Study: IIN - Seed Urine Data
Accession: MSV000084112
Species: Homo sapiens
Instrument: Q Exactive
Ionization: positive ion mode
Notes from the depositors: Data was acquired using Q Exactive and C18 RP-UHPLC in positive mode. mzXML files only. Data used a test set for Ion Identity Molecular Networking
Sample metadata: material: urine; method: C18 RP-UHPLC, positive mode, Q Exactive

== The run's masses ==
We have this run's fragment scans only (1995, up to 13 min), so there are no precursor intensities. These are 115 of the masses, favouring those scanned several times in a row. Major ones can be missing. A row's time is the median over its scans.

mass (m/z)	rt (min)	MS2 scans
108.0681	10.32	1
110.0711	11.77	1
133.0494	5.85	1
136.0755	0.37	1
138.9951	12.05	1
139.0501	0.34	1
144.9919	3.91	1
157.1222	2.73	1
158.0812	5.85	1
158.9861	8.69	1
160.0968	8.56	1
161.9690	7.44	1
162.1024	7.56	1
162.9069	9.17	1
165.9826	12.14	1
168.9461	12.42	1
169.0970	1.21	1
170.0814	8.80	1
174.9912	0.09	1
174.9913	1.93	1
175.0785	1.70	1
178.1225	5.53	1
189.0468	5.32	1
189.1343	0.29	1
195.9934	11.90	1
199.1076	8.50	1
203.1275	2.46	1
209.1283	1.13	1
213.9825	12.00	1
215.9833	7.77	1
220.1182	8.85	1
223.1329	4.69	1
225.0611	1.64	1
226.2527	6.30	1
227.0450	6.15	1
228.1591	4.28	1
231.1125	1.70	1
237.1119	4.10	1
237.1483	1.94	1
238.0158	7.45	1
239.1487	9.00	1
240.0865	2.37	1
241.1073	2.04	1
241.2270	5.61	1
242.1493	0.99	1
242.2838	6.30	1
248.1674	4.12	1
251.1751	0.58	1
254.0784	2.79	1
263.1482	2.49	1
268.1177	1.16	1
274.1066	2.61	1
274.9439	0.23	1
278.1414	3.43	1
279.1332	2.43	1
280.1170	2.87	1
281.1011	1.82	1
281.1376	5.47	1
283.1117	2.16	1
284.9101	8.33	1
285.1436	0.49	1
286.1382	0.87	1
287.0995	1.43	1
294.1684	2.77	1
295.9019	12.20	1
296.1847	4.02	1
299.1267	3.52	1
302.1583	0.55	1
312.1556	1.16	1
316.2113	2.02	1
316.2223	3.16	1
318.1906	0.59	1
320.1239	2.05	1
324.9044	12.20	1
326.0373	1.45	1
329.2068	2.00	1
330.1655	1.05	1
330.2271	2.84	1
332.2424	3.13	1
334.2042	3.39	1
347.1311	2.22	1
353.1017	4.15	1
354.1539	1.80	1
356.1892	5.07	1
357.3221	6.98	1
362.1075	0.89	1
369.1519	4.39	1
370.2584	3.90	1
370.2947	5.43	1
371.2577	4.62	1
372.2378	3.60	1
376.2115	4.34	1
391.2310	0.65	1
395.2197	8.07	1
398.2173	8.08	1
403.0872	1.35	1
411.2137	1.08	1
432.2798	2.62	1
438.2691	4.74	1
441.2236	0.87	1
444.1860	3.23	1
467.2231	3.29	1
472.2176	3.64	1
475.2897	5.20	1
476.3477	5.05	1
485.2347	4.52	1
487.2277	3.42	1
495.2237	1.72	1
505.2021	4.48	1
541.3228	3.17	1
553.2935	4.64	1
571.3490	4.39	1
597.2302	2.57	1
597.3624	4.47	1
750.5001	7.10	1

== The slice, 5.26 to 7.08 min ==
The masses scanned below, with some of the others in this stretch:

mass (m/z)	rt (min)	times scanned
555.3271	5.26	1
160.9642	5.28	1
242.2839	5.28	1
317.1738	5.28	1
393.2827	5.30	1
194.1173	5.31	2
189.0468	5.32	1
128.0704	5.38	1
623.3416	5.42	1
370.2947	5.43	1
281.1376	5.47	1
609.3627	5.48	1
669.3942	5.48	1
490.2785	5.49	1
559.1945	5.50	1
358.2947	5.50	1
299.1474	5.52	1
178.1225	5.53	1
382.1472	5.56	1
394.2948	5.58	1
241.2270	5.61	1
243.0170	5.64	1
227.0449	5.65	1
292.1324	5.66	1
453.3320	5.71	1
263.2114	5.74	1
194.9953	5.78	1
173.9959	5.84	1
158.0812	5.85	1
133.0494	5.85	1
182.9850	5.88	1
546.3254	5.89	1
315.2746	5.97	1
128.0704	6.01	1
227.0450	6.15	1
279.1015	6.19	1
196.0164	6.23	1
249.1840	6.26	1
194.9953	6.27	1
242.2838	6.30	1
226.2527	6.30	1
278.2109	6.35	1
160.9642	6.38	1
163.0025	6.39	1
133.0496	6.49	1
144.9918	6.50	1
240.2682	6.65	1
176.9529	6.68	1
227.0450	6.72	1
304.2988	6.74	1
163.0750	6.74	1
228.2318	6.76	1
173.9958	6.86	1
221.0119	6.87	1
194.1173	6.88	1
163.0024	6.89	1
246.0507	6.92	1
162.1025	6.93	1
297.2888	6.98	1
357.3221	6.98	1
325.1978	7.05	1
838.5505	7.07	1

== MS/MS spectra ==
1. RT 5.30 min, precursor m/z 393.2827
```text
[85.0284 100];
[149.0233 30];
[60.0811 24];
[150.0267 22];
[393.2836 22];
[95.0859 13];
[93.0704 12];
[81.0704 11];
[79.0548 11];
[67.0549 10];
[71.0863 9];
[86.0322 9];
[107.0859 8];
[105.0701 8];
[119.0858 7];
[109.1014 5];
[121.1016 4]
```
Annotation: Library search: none. Formula: undetermined. Small ions: 119.0858 C9H11+, 107.0859 C8H11+, 105.0701 C8H9+, 95.0859 C7H11+, 93.0704 C7H9+, 85.0284 C4H5O2+, 81.0704 C6H9+, 79.0548 C6H7+, 67.0549 C5H7+, 60.0811 C3H10N+. Commonly read as 85.0284 (the acylcarnitine marker), though other structures fit.

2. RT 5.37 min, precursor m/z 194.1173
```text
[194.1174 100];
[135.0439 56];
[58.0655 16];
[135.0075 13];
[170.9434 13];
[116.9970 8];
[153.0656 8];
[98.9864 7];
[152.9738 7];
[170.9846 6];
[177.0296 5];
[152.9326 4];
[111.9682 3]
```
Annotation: Ion formula C11H16NO2+; adduct and structure open. (p = 0.96).
Fragment ions: 58.0655 C3H8N+; 135.0439 C8H7O2+; 194.1174 C11H16NO2+ precursor

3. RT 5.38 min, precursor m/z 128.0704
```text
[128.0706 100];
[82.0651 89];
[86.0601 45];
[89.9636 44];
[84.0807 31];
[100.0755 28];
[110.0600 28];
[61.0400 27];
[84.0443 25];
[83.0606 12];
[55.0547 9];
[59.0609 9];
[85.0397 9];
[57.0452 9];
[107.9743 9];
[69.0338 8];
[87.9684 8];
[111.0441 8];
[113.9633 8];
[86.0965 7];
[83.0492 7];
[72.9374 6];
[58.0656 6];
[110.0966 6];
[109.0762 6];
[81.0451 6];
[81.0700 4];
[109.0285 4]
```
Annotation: Ion formula C6H10NO2+; adduct and structure open. (p = 1.00).
Fragment ions: 55.0547 C4H7+; 58.0656 C3H8N+; 69.0338 C4H5O+; 82.0651 C5H8N+; 83.0492 C5H7O+; 84.0443 C4H6NO+; 84.0807 C5H10N+; 86.0601 C4H8NO+; 100.0755 C5H10NO+; 110.0600 C6H8NO+; 111.0441 C6H7O2+; 128.0706 C6H10NO2+ precursor

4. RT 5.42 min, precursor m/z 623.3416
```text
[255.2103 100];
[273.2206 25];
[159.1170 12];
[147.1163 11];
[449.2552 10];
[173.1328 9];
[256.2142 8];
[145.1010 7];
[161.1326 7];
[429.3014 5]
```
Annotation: Likely formula C33H50O11 ([M+H]+, ion C33H51O11+). (p = 0.95). Class: Steroids and steroid derivatives.
Fragment ions: 145.1010 C11H13+; 147.1163 C11H15+; 159.1170 C12H15+; 161.1326 C12H17+; 173.1328 C13H17+; 255.2103 C19H27+; 273.2206 C19H29O+; 429.3014 C27H41O4+; 449.2552 C25H37O7+
Ranked candidates for C33H50O11 [M+H]+: CC1C2C(CC3C4CCC5CC(OC6OC(C(=O)O)C(O)C(O)C6O)CCC5(C)C4CCC32C)OC12CCC(C(=O)O)CO2 (in silico) 14%; other 86%

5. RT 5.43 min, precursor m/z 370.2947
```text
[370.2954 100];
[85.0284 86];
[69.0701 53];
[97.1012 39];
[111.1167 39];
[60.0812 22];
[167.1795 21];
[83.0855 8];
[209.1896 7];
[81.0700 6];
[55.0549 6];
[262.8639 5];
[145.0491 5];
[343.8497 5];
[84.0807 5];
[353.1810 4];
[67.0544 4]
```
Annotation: Ion formula C21H40NO4+; adduct and structure open. (p = 1.00). Class: Fatty Acyls.
Fragment ions: 55.0549 C4H7+; 60.0812 C3H10N+; 67.0544 C5H7+; 69.0701 C5H9+; 81.0700 C6H9+; 83.0855 C6H11+; 84.0807 C5H10N+; 85.0284 C4H5O2+; 97.1012 C7H13+; 111.1167 C8H15+; 145.0491 C6H9O4+; 167.1795 C12H23+; 209.1896 C14H25O+; 370.2954 C21H40NO4+ precursor

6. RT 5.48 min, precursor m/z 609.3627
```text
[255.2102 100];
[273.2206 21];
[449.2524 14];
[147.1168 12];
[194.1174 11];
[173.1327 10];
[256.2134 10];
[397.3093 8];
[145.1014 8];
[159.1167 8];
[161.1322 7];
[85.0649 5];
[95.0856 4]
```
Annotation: Likely formula C33H52O10 ([M+H]+, ion C33H53O10+). (p = 0.97). Class: Steroids and steroid derivatives.
Fragment ions: 85.0649 C5H9O+; 95.0856 C7H11+; 145.1014 C11H13+; 147.1168 C11H15+; 159.1167 C12H15+; 161.1322 C12H17+; 173.1327 C13H17+; 255.2102 C19H27+; 273.2206 C19H29O+; 397.3093 C27H41O2+; 449.2524 C25H37O7+

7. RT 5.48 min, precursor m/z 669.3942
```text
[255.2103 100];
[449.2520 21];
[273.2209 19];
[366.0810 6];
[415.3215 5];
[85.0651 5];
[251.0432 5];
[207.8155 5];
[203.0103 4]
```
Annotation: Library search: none. Candidate ion formulas, none certain: C30H63NaO12P+ 0.28; C34H57N2O11+ 0.18.

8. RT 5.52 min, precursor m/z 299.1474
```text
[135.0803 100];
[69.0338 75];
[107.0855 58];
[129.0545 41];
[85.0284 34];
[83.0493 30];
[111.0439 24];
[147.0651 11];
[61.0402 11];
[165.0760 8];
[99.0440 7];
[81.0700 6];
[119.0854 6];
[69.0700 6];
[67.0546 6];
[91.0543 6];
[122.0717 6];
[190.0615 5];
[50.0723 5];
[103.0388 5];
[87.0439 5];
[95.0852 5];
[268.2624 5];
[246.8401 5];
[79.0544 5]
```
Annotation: Likely formula C15H22O6 ([M+H]+, ion C15H23O6+). (p = 0.97).
Fragment ions: 67.0546 C5H7+; 69.0338 C4H5O+; 69.0700 C5H9+; 79.0544 C6H7+; 81.0700 C6H9+; 83.0493 C5H7O+; 85.0284 C4H5O2+; 87.0439 C4H7O2+; 91.0543 C7H7+; 95.0852 C7H11+; 99.0440 C5H7O2+; 103.0388 C4H7O3+; 107.0855 C8H11+; 111.0439 C6H7O2+; 119.0854 C9H11+; 129.0545 C6H9O3+; 135.0803 C9H11O+; 147.0651 C6H11O4+; 165.0760 C6H13O5+
Ranked candidates for C15H22O6 [M+H]+: Cc1ccc(C2OCC(O)C(C(O)C(O)CO)O2)cc1C 14%; Cc1ccc(C2OC(CO)C(O)C(C(O)CO)O2)cc1C 11%; Cc1ccc(C2OCC(O)C(C(O)C(O)CO)O2)c(C)c1 5%; other 70%

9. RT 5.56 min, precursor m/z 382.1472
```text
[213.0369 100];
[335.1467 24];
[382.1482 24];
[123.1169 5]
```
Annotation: Ion formula probably C16H25NNaO8+. (p = 0.64).
Fragment ions: 123.1169 C9H15+; 213.0369 C7H10NaO6+; 382.1482 C16H25NNaO8+ precursor

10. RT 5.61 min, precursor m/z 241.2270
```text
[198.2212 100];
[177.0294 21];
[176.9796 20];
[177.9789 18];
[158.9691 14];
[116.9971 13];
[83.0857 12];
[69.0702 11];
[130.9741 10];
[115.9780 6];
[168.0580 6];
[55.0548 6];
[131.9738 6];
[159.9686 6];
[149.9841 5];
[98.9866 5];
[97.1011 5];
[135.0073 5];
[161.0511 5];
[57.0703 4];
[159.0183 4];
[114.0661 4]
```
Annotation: Ion formula probably C14H29N2O+. (p = 0.61).
Fragment ions: 55.0548 C4H7+; 57.0703 C4H9+; 69.0702 C5H9+; 83.0857 C6H11+; 97.1011 C7H13+; 198.2212 C13H28N+

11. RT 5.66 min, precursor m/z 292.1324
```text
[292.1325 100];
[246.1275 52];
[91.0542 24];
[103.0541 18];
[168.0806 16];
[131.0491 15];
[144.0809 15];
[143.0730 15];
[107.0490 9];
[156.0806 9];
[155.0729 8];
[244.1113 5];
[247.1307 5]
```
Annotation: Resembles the [M+H]+ spectrum of 3-phenyl-2-pyrrolylpropanoic acid (O=C(O)C(Cc1ccccc1)n1cccc1, m/z 216.1019); the precursor differs by +C6H4. Likely C19H17NO2, observed as [M+H]+. The scaffold is a hypothesis.
Fragment ions: 91.0542 C7H7+; 103.0541 C8H7+; 107.0490 C7H7O+; 131.0491 C9H7O+; 144.0809 C10H10N+; 155.0729 C11H9N+•; 156.0806 C11H10N+; 168.0806 C12H10N+; 244.1113 C18H14N+; 246.1275 C18H16N+; 292.1325 C19H18NO2+ precursor

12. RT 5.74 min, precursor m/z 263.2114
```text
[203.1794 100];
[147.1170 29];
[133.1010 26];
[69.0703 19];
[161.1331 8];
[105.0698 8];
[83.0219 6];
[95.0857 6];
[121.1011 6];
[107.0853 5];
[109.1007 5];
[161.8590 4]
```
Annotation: Ion formula C16H27N2O+; adduct and structure open. (p = 0.94).
Fragment ions: 69.0703 C5H9+; 95.0857 C7H11+; 105.0698 C8H9+; 107.0853 C8H11+; 109.1007 C8H13+; 121.1011 C9H13+; 133.1010 C10H13+; 147.1170 C11H15+; 161.1331 C12H17+; 203.1794 C15H23+

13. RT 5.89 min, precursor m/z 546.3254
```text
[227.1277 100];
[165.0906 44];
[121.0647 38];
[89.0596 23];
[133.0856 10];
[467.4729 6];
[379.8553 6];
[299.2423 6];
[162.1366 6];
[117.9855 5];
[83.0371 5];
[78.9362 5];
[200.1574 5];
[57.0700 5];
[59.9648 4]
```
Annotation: Likely formula C27H44O10 ([M+NH4]+, ion C27H48NO10+). (p = 0.76).
Fragment ions: 57.0700 C4H9+; 89.0596 C4H9O2+; 121.0647 C8H9O+; 133.0856 C6H13O3+; 165.0906 C10H13O2+; 227.1277 C12H19O4+
Ranked candidates for C27H44O10 [M+NH4]+: C#CCOCCOCCOCCOCCOCCOCCOCCOCCOCCOc1ccccc1 12%; other 88%

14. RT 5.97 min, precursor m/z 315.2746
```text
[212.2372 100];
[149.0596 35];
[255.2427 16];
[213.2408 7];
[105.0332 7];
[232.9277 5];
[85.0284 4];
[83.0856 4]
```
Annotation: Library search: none. Candidate ion formulas, none certain: C16H35N4O2+ 0.68. Top candidate: [M+H]+ of C16H34N4O2. Under C16H35N4O2+: fragment formulas: 255.2427 C15H31N2O+, 212.2372 C14H30N+, 149.0596 C9H9O2+, 105.0332 C7H5O+, 85.0284 C4H5O2+, 83.0856 C6H11+.

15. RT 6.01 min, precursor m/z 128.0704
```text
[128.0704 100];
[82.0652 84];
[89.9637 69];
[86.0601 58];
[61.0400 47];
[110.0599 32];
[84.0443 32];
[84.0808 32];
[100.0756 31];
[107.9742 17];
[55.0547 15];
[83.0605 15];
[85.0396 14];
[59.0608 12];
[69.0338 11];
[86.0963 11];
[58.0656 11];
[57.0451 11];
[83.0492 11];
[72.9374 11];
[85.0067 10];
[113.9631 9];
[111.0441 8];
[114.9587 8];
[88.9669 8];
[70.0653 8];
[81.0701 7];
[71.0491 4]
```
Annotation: Ion formula C6H10NO2+; adduct and structure open. (p = 1.00).
Fragment ions: 55.0547 C4H7+; 58.0656 C3H8N+; 69.0338 C4H5O+; 70.0653 C4H8N+; 71.0491 C4H7O+; 82.0652 C5H8N+; 83.0492 C5H7O+; 84.0443 C4H6NO+; 84.0808 C5H10N+; 86.0601 C4H8NO+; 100.0756 C5H10NO+; 110.0599 C6H8NO+; 111.0441 C6H7O2+; 128.0704 C6H10NO2+ precursor

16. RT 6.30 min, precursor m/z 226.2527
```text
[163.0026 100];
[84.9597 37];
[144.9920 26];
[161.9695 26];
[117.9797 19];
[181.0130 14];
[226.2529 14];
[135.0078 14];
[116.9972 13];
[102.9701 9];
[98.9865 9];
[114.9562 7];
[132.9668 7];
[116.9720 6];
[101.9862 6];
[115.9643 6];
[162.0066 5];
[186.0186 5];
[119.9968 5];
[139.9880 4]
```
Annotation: Ion formula probably C15H32N+. Much of the strong signal is not assigned to this ion.

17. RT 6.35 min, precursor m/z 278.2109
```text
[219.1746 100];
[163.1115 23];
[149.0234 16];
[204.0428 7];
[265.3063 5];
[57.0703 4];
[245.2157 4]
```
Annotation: Ion formula probably C17H28NO2+. (p = 0.52).
Fragment ions: 57.0703 C4H9+; 163.1115 C11H15O+; 219.1746 C15H23O+

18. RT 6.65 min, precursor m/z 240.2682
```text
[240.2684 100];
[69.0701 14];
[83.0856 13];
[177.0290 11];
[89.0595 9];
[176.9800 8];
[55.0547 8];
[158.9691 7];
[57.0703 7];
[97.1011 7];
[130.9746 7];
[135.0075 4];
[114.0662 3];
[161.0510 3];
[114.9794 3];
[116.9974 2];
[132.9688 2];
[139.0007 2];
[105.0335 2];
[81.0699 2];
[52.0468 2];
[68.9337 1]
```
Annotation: Ion formula probably C16H34N+.

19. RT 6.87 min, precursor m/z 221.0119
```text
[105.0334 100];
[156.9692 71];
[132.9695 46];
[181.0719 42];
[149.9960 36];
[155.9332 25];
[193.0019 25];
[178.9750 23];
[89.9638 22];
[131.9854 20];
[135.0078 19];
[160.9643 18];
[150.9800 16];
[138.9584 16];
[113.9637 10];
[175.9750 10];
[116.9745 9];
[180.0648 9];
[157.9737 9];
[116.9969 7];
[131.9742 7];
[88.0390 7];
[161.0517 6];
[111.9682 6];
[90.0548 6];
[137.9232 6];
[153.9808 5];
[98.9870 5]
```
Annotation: Likely inorganic or metal-containing ion. (p = 0.80)

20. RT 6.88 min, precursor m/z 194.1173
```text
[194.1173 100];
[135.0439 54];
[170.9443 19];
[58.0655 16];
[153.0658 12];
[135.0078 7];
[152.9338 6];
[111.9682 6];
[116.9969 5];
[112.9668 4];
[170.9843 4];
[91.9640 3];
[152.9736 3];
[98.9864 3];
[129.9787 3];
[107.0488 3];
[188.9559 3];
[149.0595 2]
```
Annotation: Ion formula C11H16NO2+; adduct and structure open. (p = 0.96).
Fragment ions: 58.0655 C3H8N+; 107.0488 C7H7O+; 135.0439 C8H7O2+; 149.0595 C9H9O2+; 194.1173 C11H16NO2+ precursor

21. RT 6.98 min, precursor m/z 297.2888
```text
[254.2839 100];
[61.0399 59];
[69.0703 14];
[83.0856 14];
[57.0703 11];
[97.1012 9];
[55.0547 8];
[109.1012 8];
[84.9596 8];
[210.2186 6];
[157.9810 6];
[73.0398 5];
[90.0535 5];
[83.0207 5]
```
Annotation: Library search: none. Candidate ion formulas, none certain: C18H37N2O+ 0.64. Top candidate: [M+H]+ of C18H36N2O. Under C18H37N2O+: fragments: 254.2839 C17H36N+, 109.1012 C8H13+, 97.1012 C7H13+, 83.0856 C6H11+, 73.0398 C2H5N2O+, 69.0703 C5H9+, 57.0703 C4H9+, 55.0547 C4H7+. Mass differences fit HNCO to 254.2839.

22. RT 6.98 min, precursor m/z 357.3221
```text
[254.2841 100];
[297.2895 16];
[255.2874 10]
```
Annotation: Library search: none. Candidate ion formulas, none certain: C19H41N4O2+ 0.65. Top candidate: [M+H]+ of C19H40N4O2. Under C19H41N4O2+: fragment formulas: 297.2895 C18H37N2O+, 254.2841 C17H36N+.

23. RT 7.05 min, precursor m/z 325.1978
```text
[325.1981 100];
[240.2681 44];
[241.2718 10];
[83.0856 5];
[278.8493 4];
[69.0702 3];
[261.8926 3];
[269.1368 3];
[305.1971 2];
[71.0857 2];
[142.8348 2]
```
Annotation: Ion formula probably C16H30NaO5+. Another ion of the same compound would help confirm this.

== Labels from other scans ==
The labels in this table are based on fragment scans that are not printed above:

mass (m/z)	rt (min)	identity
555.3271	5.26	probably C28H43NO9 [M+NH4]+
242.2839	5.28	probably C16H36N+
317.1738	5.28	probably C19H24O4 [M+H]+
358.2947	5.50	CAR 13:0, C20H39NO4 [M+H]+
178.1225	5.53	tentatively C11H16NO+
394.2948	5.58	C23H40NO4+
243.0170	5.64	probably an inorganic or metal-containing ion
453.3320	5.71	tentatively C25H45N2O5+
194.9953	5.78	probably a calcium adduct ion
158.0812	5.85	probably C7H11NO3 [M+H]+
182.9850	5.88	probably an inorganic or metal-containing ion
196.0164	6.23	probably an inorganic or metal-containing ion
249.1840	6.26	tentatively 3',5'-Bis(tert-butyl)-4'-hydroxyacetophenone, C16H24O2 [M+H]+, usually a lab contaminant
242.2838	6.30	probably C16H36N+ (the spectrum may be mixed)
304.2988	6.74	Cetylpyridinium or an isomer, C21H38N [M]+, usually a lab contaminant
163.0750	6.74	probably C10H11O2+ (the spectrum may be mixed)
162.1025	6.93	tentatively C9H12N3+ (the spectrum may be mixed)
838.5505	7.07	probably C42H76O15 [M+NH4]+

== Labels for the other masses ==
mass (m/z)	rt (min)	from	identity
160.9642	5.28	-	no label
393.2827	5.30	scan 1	no label
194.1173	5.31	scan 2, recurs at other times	C11H16NO2+ (perhaps background, or a peak's tail)
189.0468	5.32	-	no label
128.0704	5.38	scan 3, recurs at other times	C6H10NO2+ (perhaps background, or a peak's tail)
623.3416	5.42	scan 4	probably C33H50O11 [M+H]+
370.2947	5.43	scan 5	C21H40NO4+
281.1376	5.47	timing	probably [M+H-H2O]+ of the molecule that gives 299.1474 (C15H22O6)
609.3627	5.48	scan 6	probably C33H52O10 [M+H]+
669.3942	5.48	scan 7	no label
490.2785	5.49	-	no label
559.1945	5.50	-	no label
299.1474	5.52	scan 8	probably C15H22O6 [M+H]+
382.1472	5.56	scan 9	tentatively C16H25NNaO8+
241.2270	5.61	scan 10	tentatively C14H29N2O+
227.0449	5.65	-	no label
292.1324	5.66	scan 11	probably C19H17NO2 [M+H]+
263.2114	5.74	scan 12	C16H27N2O+
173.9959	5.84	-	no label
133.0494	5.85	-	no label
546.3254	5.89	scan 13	probably C27H44O10 [M+NH4]+
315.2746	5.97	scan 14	no label
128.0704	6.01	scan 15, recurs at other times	C6H10NO2+ (perhaps background, or a peak's tail)
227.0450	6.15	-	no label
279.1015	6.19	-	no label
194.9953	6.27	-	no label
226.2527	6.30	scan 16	tentatively C15H32N+ (the spectrum may be mixed)
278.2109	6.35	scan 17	tentatively C17H28NO2+
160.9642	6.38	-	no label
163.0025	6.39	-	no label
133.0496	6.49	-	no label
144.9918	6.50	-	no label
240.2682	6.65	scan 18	tentatively C16H34N+
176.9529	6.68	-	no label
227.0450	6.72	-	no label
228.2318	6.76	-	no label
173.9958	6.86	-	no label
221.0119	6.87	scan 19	probably an inorganic or metal-containing ion
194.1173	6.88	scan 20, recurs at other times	C11H16NO2+ (perhaps background, or a peak's tail)
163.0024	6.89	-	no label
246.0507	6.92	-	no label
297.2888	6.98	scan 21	no label
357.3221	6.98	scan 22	no label
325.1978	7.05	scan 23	tentatively C16H30NaO5+

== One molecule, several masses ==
- At 5.52 min, 2 masses probably come from one molecule, C15H22O6: 299.1474 [M+H]+ and 281.1376 [M+H-H2O]+.